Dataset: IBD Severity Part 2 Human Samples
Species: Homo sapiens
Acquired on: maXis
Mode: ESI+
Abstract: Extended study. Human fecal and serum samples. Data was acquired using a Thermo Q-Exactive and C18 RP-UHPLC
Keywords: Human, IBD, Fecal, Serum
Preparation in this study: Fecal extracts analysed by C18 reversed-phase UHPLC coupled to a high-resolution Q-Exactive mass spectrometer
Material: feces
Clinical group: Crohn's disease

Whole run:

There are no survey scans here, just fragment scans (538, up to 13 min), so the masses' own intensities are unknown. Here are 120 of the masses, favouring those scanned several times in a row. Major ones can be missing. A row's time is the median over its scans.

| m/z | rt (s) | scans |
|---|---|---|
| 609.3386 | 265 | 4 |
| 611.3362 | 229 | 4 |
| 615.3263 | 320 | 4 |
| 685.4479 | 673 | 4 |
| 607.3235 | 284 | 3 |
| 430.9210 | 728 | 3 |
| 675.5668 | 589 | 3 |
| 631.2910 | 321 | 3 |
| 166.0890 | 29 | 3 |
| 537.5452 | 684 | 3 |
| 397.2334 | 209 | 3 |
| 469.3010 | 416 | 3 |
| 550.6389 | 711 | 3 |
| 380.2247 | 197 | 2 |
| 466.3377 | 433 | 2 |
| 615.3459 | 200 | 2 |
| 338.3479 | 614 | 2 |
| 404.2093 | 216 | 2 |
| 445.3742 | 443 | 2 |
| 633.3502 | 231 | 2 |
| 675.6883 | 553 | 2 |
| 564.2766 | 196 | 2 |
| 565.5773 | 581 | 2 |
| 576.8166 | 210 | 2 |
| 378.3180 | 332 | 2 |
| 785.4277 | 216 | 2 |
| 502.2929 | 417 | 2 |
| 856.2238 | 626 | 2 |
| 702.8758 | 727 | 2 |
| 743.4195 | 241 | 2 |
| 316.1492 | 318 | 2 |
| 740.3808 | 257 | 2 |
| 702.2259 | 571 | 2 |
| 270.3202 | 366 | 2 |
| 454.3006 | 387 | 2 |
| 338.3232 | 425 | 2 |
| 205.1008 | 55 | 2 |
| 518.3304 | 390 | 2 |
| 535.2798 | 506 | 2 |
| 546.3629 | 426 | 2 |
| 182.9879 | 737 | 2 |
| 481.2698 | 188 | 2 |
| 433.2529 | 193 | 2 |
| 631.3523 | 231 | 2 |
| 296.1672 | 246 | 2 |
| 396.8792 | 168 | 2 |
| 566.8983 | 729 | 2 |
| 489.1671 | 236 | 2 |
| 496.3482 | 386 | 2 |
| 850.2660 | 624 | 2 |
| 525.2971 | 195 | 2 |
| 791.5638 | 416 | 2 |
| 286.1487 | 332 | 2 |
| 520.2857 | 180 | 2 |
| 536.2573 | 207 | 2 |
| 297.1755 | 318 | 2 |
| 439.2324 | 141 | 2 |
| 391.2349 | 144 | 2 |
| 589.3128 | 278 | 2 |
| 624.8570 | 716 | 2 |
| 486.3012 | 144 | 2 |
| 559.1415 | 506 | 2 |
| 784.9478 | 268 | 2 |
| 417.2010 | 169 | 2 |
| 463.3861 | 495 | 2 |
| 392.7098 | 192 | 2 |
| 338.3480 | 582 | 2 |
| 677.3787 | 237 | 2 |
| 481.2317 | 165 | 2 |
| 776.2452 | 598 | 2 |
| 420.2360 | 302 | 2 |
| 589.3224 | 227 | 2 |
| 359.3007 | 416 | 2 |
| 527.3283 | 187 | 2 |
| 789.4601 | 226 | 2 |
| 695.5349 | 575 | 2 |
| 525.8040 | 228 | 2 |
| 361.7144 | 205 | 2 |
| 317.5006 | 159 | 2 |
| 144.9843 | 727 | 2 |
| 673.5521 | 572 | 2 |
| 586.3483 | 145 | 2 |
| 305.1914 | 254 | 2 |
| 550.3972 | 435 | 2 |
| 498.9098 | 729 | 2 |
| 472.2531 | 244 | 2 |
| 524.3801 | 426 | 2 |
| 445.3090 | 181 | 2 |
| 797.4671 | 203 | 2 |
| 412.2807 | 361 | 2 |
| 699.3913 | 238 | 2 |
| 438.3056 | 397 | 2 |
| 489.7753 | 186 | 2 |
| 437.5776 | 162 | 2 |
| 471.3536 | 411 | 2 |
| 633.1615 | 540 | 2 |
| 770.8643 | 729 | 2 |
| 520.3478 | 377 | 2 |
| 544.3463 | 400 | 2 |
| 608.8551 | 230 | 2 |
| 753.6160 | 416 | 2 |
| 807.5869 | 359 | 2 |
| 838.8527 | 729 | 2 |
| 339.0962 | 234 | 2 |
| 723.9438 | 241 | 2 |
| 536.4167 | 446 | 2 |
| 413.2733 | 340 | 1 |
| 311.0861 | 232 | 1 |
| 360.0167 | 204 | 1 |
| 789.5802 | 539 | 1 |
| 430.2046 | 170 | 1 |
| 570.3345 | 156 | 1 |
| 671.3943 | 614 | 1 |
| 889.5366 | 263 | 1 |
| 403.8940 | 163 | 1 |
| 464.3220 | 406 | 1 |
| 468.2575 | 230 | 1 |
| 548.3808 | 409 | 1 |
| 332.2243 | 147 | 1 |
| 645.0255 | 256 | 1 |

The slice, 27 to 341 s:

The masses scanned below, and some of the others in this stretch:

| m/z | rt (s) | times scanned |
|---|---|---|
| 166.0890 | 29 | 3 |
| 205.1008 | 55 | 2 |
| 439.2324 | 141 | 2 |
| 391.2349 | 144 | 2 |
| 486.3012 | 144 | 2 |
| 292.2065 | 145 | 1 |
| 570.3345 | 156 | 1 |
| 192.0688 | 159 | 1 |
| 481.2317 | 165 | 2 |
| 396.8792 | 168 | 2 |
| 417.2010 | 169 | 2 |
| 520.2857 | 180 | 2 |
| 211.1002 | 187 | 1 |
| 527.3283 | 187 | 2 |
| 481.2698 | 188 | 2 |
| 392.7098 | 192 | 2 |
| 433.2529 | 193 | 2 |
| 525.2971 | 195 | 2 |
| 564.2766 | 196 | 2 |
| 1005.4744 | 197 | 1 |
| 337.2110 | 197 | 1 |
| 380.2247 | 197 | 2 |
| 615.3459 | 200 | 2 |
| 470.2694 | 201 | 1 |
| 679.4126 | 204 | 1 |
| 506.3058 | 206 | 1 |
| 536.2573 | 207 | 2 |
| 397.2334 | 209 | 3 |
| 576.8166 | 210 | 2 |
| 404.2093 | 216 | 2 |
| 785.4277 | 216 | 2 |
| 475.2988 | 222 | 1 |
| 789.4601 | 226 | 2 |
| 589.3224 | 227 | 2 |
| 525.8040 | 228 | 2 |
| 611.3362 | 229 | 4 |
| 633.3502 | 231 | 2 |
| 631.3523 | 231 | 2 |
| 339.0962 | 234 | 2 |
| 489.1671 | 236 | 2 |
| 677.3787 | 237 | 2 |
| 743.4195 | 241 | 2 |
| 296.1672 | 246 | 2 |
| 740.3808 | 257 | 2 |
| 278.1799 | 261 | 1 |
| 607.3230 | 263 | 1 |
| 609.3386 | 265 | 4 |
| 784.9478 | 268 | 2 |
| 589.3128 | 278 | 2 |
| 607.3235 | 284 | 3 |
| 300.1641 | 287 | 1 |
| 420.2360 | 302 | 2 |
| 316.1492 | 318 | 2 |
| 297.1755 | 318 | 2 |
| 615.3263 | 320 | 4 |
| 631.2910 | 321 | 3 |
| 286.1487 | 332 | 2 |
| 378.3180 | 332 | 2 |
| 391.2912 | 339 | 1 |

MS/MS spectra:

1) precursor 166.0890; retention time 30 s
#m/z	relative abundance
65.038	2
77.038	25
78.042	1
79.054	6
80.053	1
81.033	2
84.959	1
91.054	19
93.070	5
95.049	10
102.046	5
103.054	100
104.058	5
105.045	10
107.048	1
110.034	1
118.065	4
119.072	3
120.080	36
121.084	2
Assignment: Tentatively Phenylalanine, NC(Cc1ccccc1)C(=O)O or a related isomer (C9H11NO2, [M+H]+). (p = 0.52).
Possible structures for C9H11NO2 [M+H]+ (probability):
  Phenylalanine, NC(Cc1ccccc1)C(=O)O 0.35
  not listed 0.65
Peak assignments:
  120.080: C8H10N+ (CH2O2 lost)
  118.065: C8H8N+ (CH4O2 lost)
  103.054: C8H7+ (CH5NO2 lost)
  95.049: C6H7O+ (C3H5NO lost)
  93.070: C7H9+ (C2H3NO2 lost)
  91.054: C7H7+ (C2H5NO2 lost)
  79.054: C6H7+ (C3H5NO2 lost)
  77.038: C6H5+ (C3H7NO2 lost)

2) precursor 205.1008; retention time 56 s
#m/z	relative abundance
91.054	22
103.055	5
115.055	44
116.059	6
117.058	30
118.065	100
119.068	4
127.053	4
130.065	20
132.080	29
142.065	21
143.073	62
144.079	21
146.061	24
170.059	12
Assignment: C11H13N2O2+; most likely C11H12N2O2 as [M+H]+. No structure assigned. (p = 0.86). Class: Indoles and derivatives.
Possible structures for C11H12N2O2 [M+H]+ (probability):
  Tryptophan, NC(Cc1c[nH]c2ccccc12)C(=O)O 0.16
  not listed 0.84
Peak assignments:
  170.059: C11H8NO+ (H2O + NH3 lost)
  146.061: C9H8NO+ (C2H5NO lost)
  142.065: C10H8N+ (CH5NO2 lost)
  132.080: C9H10N+ (C2H3NO2 lost)
  130.065: C9H8N+ (C2H5NO2 lost)
  127.053: C10H7+ (CH6N2O2 lost)
  118.065: C8H8N+ (C3H5NO2 lost)
  115.055: C9H7+ (C2H6N2O2 lost)
  103.055: C8H7+ (C3H6N2O2 lost)
  91.054: C7H7+ (C4H6N2O2 lost)

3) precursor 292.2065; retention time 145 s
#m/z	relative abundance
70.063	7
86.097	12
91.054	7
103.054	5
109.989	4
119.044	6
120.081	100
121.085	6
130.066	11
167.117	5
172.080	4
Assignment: Best ion formula, uncertain: C21H26N+. (p = 0.75).
Possible structures for C21H25N [M+H]+ (probability):
  1-benzyl-4-(3-phenylpropyl)-3,6-dihydro-2H-pyridine, C1=C(CCCc2ccccc2)CCN(Cc2ccccc2)C1 0.38
  not listed 0.62
Peak assignments:
  130.066: C9H8N+ (C12H18 lost)
  120.081: C8H10N+ (C13H16 lost)
  103.054: C8H7+ (C13H19N lost)
  91.054: C7H7+
  86.097: C5H12N+

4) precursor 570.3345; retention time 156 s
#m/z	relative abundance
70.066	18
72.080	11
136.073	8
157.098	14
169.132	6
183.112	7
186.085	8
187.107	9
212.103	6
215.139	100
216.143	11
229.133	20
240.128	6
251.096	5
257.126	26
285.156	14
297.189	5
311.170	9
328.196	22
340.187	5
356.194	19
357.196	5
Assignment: C25H44N7O8+; most likely C25H43N7O8 as [M+H]+. No structure assigned. (p = 0.89). Class: Polypeptides.
Possible structures for C25H43N7O8 [M+H]+ (probability):
  CC(N)C(=O)NCC(=O)NCC(=O)NC(C)C(=O)NC(C(=O)N1CCCC1C(=O)NC(C(=O)O)C(C)C)C(C)C (in silico) 0.07
  CC(NC(=O)CN)C(=O)NCC(=O)NC(C)C(=O)NC(C(=O)N1CCCC1C(=O)NC(C(=O)O)C(C)C)C(C)C (in silico) 0.03
  not listed 0.90
Peak assignments:
  356.194: C15H26N5O5+
  340.187: C16H26N3O5+
  251.096: C7H15N4O6+
  240.128: C6H18N5O5+
  229.133: C14H17N2O+
  215.139: C10H19N2O3+
  187.107: C8H15N2O3+
  183.112: C9H15N2O2+
  169.132: C9H17N2O+
  157.098: C7H13N2O2+
  72.080: C4H10N+
  70.066: C4H8N+

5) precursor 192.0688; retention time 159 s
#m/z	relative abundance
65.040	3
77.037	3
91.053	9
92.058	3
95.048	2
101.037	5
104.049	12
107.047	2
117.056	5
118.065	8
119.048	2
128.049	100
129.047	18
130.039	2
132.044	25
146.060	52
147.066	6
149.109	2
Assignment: Reads as calcium adduct ion (CaC7H12N4+). (p = 0.59)

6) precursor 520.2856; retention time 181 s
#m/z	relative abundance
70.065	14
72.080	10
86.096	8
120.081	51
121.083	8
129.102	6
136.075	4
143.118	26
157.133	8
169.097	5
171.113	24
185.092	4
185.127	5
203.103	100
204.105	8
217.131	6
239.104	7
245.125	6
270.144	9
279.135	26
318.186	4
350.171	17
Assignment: Best ion formula, uncertain: C25H38N5O7+. (p = 0.71).
Peak assignments:
  239.104: C16H15O2+
  203.103: C8H15N2O4+
  185.127: C9H17N2O2+
  171.113: C8H15N2O2+
  169.097: C8H13N2O2+
  157.133: C8H17N2O+
  143.118: C7H15N2O+
  136.075: C8H10NO+
  129.102: C6H13N2O+
  120.081: C8H10N+
  86.096: C5H12N+
  72.080: C4H10N+
  70.065: C4H8N+

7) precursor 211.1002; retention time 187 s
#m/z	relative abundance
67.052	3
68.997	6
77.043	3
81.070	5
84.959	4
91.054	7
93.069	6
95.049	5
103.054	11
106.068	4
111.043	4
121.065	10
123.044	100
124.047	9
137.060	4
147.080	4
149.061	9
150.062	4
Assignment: Tentatively O=C(O)CCCCc1cc(O)cc(O)c1 (C11H14O4, [M+H]+). (p = 0.56).
Possible structures for C11H14O4 [M+H]+ (probability):
  O=C(O)CCCCc1cc(O)cc(O)c1 0.56
  5-34DiHydroxyPhenylValeric acid, O=C(O)CCCCc1ccc(O)c(O)c1 0.06
  not listed 0.38
Peak assignments:
  123.044: C7H7O2+ (C4H8O2 lost)
  121.065: C8H9O+ (C3H6O3 lost)
  103.054: C8H7+ (C3H8O4 lost)
  95.049: C6H7O+ (C5H8O3 lost)
  93.069: C7H9+ (C4H6O4 lost)
  91.054: C7H7+ (C4H8O4 lost)
  81.070: C6H9+ (C5H6O4 lost)
  68.997: C3HO2+ (C8H14O2 lost)

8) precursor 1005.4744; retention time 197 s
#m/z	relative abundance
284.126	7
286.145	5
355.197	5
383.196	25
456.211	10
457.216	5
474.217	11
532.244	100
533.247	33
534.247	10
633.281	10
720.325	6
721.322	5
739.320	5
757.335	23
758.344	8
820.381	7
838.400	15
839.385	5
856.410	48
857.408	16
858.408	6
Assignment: Best ion formula, uncertain: C46H66N10NaO14+. This ion alone may not settle the call. (p = 0.66)

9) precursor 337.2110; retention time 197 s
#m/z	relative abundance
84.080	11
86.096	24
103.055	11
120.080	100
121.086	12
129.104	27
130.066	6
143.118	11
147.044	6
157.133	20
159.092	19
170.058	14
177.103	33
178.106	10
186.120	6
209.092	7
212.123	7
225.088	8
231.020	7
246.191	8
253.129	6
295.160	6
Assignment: Best ion formula, uncertain: C18H29N2O4+. (p = 0.65).
Peak assignments:
  295.160: C15H23N2O4+ (C3H6 lost)
  225.088: C10H13N2O4+ (C8H16 lost)
  209.092: C10H13N2O3+ (C8H16O lost)
  177.103: C10H13N2O+ (C8H16O3 lost)
  170.058: C11H8NO+
  159.092: C10H11N2+ (C8H18O4 lost)
  157.133: C8H17N2O+ (C10H12O3 lost)
  147.044: C9H7O2+ (C9H22N2O2 lost)
  143.118: C7H15N2O+ (C11H14O3 lost)
  120.080: C8H10N+
  103.055: C8H7+
  86.096: C5H12N+
  84.080: C5H10N+

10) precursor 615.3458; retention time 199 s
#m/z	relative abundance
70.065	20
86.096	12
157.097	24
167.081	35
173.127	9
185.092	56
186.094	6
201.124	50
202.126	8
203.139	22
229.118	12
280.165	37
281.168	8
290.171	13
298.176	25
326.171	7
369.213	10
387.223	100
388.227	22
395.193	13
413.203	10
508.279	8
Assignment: C27H47N6O10+; most likely C27H46N6O10 as [M+H]+. No structure assigned. (p = 0.72).
Peak assignments:
  413.203: C18H29N4O7+
  203.139: C9H19N2O3+
  185.092: C8H13N2O3+
  173.127: C8H17N2O2+
  167.081: C8H11N2O2+
  157.097: C7H13N2O2+
  86.096: C5H12N+
  70.065: C4H8N+

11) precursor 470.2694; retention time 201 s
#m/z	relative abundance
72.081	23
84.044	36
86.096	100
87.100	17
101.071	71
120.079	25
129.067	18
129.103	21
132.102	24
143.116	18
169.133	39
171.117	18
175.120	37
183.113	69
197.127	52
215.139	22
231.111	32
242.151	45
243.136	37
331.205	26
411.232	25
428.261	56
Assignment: Best ion formula, uncertain: C26H36N3O5+. A better scan would help confirm this. (p = 0.75).
Possible structures for C26H35N3O5 [M+H]+ (probability):
  COc1cc(C=CC(=O)N(CCCCN)CCCNC(=O)CCc2ccc(O)cc2)ccc1O (in silico) 0.06
  COc1cc(C=CC(=O)NCCCCNCCCNC(=O)CCc2ccc(O)cc2)ccc1O (in silico) 0.05
  not listed 0.89
Peak assignments:
  331.205: C24H27O+ (C2H9N3O4 lost)
  243.136: C16H19O2+
  231.111: C13H15N2O2+
  215.139: C10H19N2O3+
  197.127: C10H17N2O2+
  183.113: C9H15N2O2+
  171.117: C13H15+
  169.133: C9H17N2O+
  143.116: C7H15N2O+
  132.102: C6H14NO2+
  129.103: C6H13N2O+
  129.067: C5H9N2O2+
  120.079: C8H10N+
  101.071: C4H9N2O+
  86.096: C5H12N+
  84.044: C4H6NO+
  72.081: C4H10N+

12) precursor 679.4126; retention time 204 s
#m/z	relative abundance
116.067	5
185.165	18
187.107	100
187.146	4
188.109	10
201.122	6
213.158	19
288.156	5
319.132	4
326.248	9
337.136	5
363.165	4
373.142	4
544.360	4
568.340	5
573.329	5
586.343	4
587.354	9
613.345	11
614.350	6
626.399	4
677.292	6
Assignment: Best ion formula, uncertain: C30H63O16+. A better scan would help confirm this. Much of the strong signal is not assigned to this ion.

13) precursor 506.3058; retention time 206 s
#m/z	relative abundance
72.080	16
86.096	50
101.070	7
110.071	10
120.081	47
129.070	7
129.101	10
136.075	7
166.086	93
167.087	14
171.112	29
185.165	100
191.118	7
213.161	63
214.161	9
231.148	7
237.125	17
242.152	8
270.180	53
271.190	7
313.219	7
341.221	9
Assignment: C25H40N5O6+; most likely C25H39N5O6 as [M+H]+. No structure assigned. (p = 0.88). Class: Polypeptides.
Peak assignments:
  313.219: C15H29N4O3+ (C10H11NO3 lost)
  270.180: C13H24N3O3+
  242.152: C16H20NO+
  237.125: C17H17O+
  231.148: C14H19N2O+
  191.118: C11H15N2O+
  185.165: C10H21N2O+
  171.112: C8H15N2O2+
  166.086: C9H12NO2+
  136.075: C8H10NO+
  129.101: C6H13N2O+
  129.070: C10H9+
  120.081: C8H10N+
  110.071: C5H8N3+
  101.070: C4H9N2O+
  86.096: C5H12N+
  72.080: C4H10N+

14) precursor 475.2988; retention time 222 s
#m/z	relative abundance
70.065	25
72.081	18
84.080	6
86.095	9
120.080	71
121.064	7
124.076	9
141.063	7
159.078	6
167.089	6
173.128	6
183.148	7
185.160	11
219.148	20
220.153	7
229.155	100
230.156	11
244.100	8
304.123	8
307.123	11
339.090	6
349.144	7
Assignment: C25H39N4O5+; most likely C25H38N4O5 as [M+H]+. No structure assigned. A better scan would help confirm this. (p = 0.80).
Peak assignments:
  229.155: C11H21N2O3+
  219.148: C13H19N2O+
  183.148: C10H19N2O+
  173.128: C8H17N2O2+
  167.089: C6H15O5+
  124.076: C7H10NO+
  121.064: C8H9O+
  120.080: C8H10N+
  86.095: C5H12N+
  84.080: C5H10N+
  72.081: C4H10N+
  70.065: C4H8N+

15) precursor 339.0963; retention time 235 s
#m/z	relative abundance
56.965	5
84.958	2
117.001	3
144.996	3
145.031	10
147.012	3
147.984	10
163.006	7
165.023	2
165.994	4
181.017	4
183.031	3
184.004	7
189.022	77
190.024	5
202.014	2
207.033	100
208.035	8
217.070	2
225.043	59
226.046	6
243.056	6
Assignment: Reads as siloxane background ion. (p = 0.95)

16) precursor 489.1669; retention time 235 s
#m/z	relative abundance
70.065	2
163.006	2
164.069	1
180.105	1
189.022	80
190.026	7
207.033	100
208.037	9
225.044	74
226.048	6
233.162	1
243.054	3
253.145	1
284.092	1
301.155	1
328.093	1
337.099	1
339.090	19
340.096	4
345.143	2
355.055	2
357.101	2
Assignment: Reads as siloxane background ion. (p = 0.95)

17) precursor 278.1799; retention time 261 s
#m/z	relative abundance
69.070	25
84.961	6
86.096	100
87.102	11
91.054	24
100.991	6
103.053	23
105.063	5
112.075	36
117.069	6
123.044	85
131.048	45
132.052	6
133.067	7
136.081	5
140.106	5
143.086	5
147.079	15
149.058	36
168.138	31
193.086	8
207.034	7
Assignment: C16H24NO3+; most likely C16H23NO3 as [M+H]+. No structure assigned. (p = 0.78).
Peak assignments:
  193.086: C11H13O3+ (C5H11N lost)
  168.138: C10H18NO+ (C6H6O2 lost)
  149.058: C9H9O2+ (C7H15NO lost)
  147.079: C10H11O+ (C6H13NO2 lost)
  143.086: C11H11+ (C5H13NO3 lost)
  140.106: C8H14NO+ (C8H10O2 lost)
  131.048: C9H7O+ (C7H17NO2 lost)
  123.044: C7H7O2+ (C9H17NO lost)
  117.069: C9H9+ (C7H15NO3 lost)
  112.075: C6H10NO+ (C10H14O2 lost)
  103.053: C8H7+ (C8H17NO3 lost)
  91.054: C7H7+ (C9H17NO3 lost)
  86.096: C5H12N+ (C11H12O3 lost)
  69.070: C5H9+

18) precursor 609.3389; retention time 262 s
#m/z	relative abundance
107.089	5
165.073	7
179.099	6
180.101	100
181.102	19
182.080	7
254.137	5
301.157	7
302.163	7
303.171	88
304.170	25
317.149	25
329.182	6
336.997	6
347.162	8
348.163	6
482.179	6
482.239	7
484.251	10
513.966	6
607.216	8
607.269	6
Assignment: Best ion formula, uncertain: C33H45N4O7+. (p = 0.70).
Possible structures for C33H44N4O7 [M+H]+ (probability):
  CCC1=C(C)C(Cc2[nH]c(Cc3[nH]c(CC4NC(=O)C(C)=C4CCO)c(C)c3CCC(=O)O)c(CCC(=O)O)c2C)NC1=O 0.19
  not listed 0.81
Peak assignments:
  484.251: C31H34NO4+
  482.239: C30H32N3O3+
  304.170: C21H22NO+
  302.163: C20H20N3+
  301.157: C22H21O+
  254.137: C13H20NO4+
  182.080: C9H12NO3+
  181.102: C14H13+
  180.101: C10H14NO2+

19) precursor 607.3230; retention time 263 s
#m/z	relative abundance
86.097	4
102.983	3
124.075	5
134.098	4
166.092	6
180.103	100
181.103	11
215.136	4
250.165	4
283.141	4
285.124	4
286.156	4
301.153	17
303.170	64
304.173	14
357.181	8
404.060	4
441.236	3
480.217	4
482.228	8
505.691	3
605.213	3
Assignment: C33H43N4O7+; most likely C33H42N4O7 as [M+H]+. No structure assigned. (p = 0.86). Class: Tetrapyrroles and derivatives.
Peak assignments:
  180.103: C10H14NO2+
  124.075: C7H10NO+

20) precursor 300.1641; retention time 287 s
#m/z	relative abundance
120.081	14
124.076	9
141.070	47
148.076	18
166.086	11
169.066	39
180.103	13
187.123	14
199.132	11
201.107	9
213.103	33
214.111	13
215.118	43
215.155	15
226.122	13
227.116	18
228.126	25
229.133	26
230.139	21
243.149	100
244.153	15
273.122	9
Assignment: Best ion formula, uncertain: C18H22NO3+. Much of the strong signal is not assigned to this ion.

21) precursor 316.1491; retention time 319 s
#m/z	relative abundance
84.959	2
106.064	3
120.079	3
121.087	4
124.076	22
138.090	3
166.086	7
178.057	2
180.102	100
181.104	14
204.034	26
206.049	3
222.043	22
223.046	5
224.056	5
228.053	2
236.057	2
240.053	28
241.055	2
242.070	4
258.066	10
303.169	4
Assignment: Reads as calcium adduct ion (CaC13H26NO5+). (p = 0.51)

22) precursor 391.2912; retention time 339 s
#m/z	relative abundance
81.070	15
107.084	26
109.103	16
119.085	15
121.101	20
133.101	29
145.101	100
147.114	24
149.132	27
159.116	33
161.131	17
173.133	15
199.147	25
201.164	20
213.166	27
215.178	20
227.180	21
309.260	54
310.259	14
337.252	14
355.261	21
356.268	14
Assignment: Tentatively 12-Ketolithocholic acid, CC(CCC(=O)O)C1CCC2C3CCC4CC(O)CCC4(C)C3CC(=O)C12C (C24H38O4, [M+H]+). (p = 0.55). Class: Steroids and steroid derivatives.
Possible structures for C24H38O4 [M+H]+ (probability):
  12-Ketolithocholic acid, CC(CCC(=O)O)C1CCC2C3CCC4CC(O)CCC4(C)C3CC(=O)C12C 0.55
  CC(CC(O)C(=O)O)C1CCC2C3CCC4CCCCC4(C)C3CC(=O)C12C 0.05
  7beta-Hydroxy-12-oxo-5beta-cholan-24-oic Acid, CC(CCC(=O)O)C1CCC2C3C(O)CC4CCCCC4(C)C3CC(=O)C12C 0.04
  not listed 0.36
Peak assignments:
  355.261: C24H35O2+ (2 H2O lost)
  337.252: C24H33O+ (3 H2O lost)
  227.180: C17H23+ (C7H16O4 lost)
  215.178: C16H23+ (C8H16O4 lost)
  201.164: C15H21+ (C9H18O4 lost)
  199.147: C15H19+ (C9H20O4 lost)
  173.133: C13H17+
  161.131: C12H17+
  159.116: C12H15+
  149.132: C11H17+
  147.114: C11H15+
  145.101: C11H13+
  133.101: C10H13+
  121.101: C9H13+
  119.085: C9H11+
  107.084: C8H11+
  81.070: C6H9+

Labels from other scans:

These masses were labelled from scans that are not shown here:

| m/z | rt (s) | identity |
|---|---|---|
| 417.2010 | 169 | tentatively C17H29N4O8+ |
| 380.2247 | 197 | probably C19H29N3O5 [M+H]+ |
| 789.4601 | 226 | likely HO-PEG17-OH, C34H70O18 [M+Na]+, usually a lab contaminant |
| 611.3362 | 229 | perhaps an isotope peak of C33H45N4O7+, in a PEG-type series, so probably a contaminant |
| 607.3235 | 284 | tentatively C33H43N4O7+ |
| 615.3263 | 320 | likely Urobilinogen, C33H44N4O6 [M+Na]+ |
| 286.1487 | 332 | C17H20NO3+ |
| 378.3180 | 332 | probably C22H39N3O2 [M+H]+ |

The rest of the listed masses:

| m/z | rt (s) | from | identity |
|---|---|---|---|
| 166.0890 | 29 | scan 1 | tentatively Phenylalanine or an isomer, C9H11NO2 [M+H]+ |
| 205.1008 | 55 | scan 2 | probably C11H12N2O2 [M+H]+ |
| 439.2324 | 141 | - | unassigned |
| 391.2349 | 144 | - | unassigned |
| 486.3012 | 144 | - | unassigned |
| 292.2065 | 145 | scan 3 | tentatively C21H26N+ |
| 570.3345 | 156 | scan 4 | probably C25H43N7O8 [M+H]+ |
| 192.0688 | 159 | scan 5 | probably a calcium adduct ion |
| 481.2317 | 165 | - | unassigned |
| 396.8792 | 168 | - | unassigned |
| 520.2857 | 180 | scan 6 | tentatively C25H38N5O7+ |
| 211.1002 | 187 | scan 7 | tentatively O=C(O)CCCCc1cc(O)cc(O)c1, C11H14O4 [M+H]+ |
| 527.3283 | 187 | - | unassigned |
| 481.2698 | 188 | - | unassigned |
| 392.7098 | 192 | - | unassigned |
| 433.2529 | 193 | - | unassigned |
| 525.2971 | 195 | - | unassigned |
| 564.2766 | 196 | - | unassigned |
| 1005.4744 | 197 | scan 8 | tentatively C46H66N10NaO14+ |
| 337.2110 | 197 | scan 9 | tentatively C18H29N2O4+ |
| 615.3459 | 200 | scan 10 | probably C27H46N6O10 [M+H]+ |
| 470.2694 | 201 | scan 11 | tentatively C26H36N3O5+ |
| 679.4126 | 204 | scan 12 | tentatively C30H63O16+ (the spectrum may be mixed) |
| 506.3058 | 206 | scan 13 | probably C25H39N5O6 [M+H]+ |
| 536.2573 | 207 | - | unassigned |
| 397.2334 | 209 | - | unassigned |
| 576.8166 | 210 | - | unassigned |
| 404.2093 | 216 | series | likely an ethoxylated polymer, one of a series 44.026 Da apart in neutral mass |
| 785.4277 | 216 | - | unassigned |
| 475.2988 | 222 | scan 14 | probably C25H38N4O5 [M+H]+ |
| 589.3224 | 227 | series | likely an ethoxylated polymer, one of a series 44.026 Da apart in neutral mass |
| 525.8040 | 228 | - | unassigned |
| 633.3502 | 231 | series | likely an ethoxylated polymer, one of a series 44.026 Da apart in neutral mass |
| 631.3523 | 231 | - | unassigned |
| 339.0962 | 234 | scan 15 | probably a siloxane background ion |
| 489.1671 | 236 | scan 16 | probably a siloxane background ion |
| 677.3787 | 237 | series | likely an ethoxylated polymer, one of a series 44.026 Da apart in neutral mass |
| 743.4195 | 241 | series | likely an ethoxylated polymer, one of a series 44.026 Da apart in neutral mass |
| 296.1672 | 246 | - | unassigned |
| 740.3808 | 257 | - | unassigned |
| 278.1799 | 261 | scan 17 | probably C16H23NO3 [M+H]+ |
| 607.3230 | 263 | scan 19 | probably C33H42N4O7 [M+H]+ |
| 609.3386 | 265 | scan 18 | tentatively C33H45N4O7+ |
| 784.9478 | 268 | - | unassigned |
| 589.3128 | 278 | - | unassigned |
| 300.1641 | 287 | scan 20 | tentatively C18H22NO3+ (the spectrum may be mixed) |
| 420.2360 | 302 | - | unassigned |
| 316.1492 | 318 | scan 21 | probably a calcium adduct ion |
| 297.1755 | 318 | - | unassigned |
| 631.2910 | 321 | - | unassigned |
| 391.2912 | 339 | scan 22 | tentatively 12-Ketolithocholic acid, C24H38O4 [M+H]+ |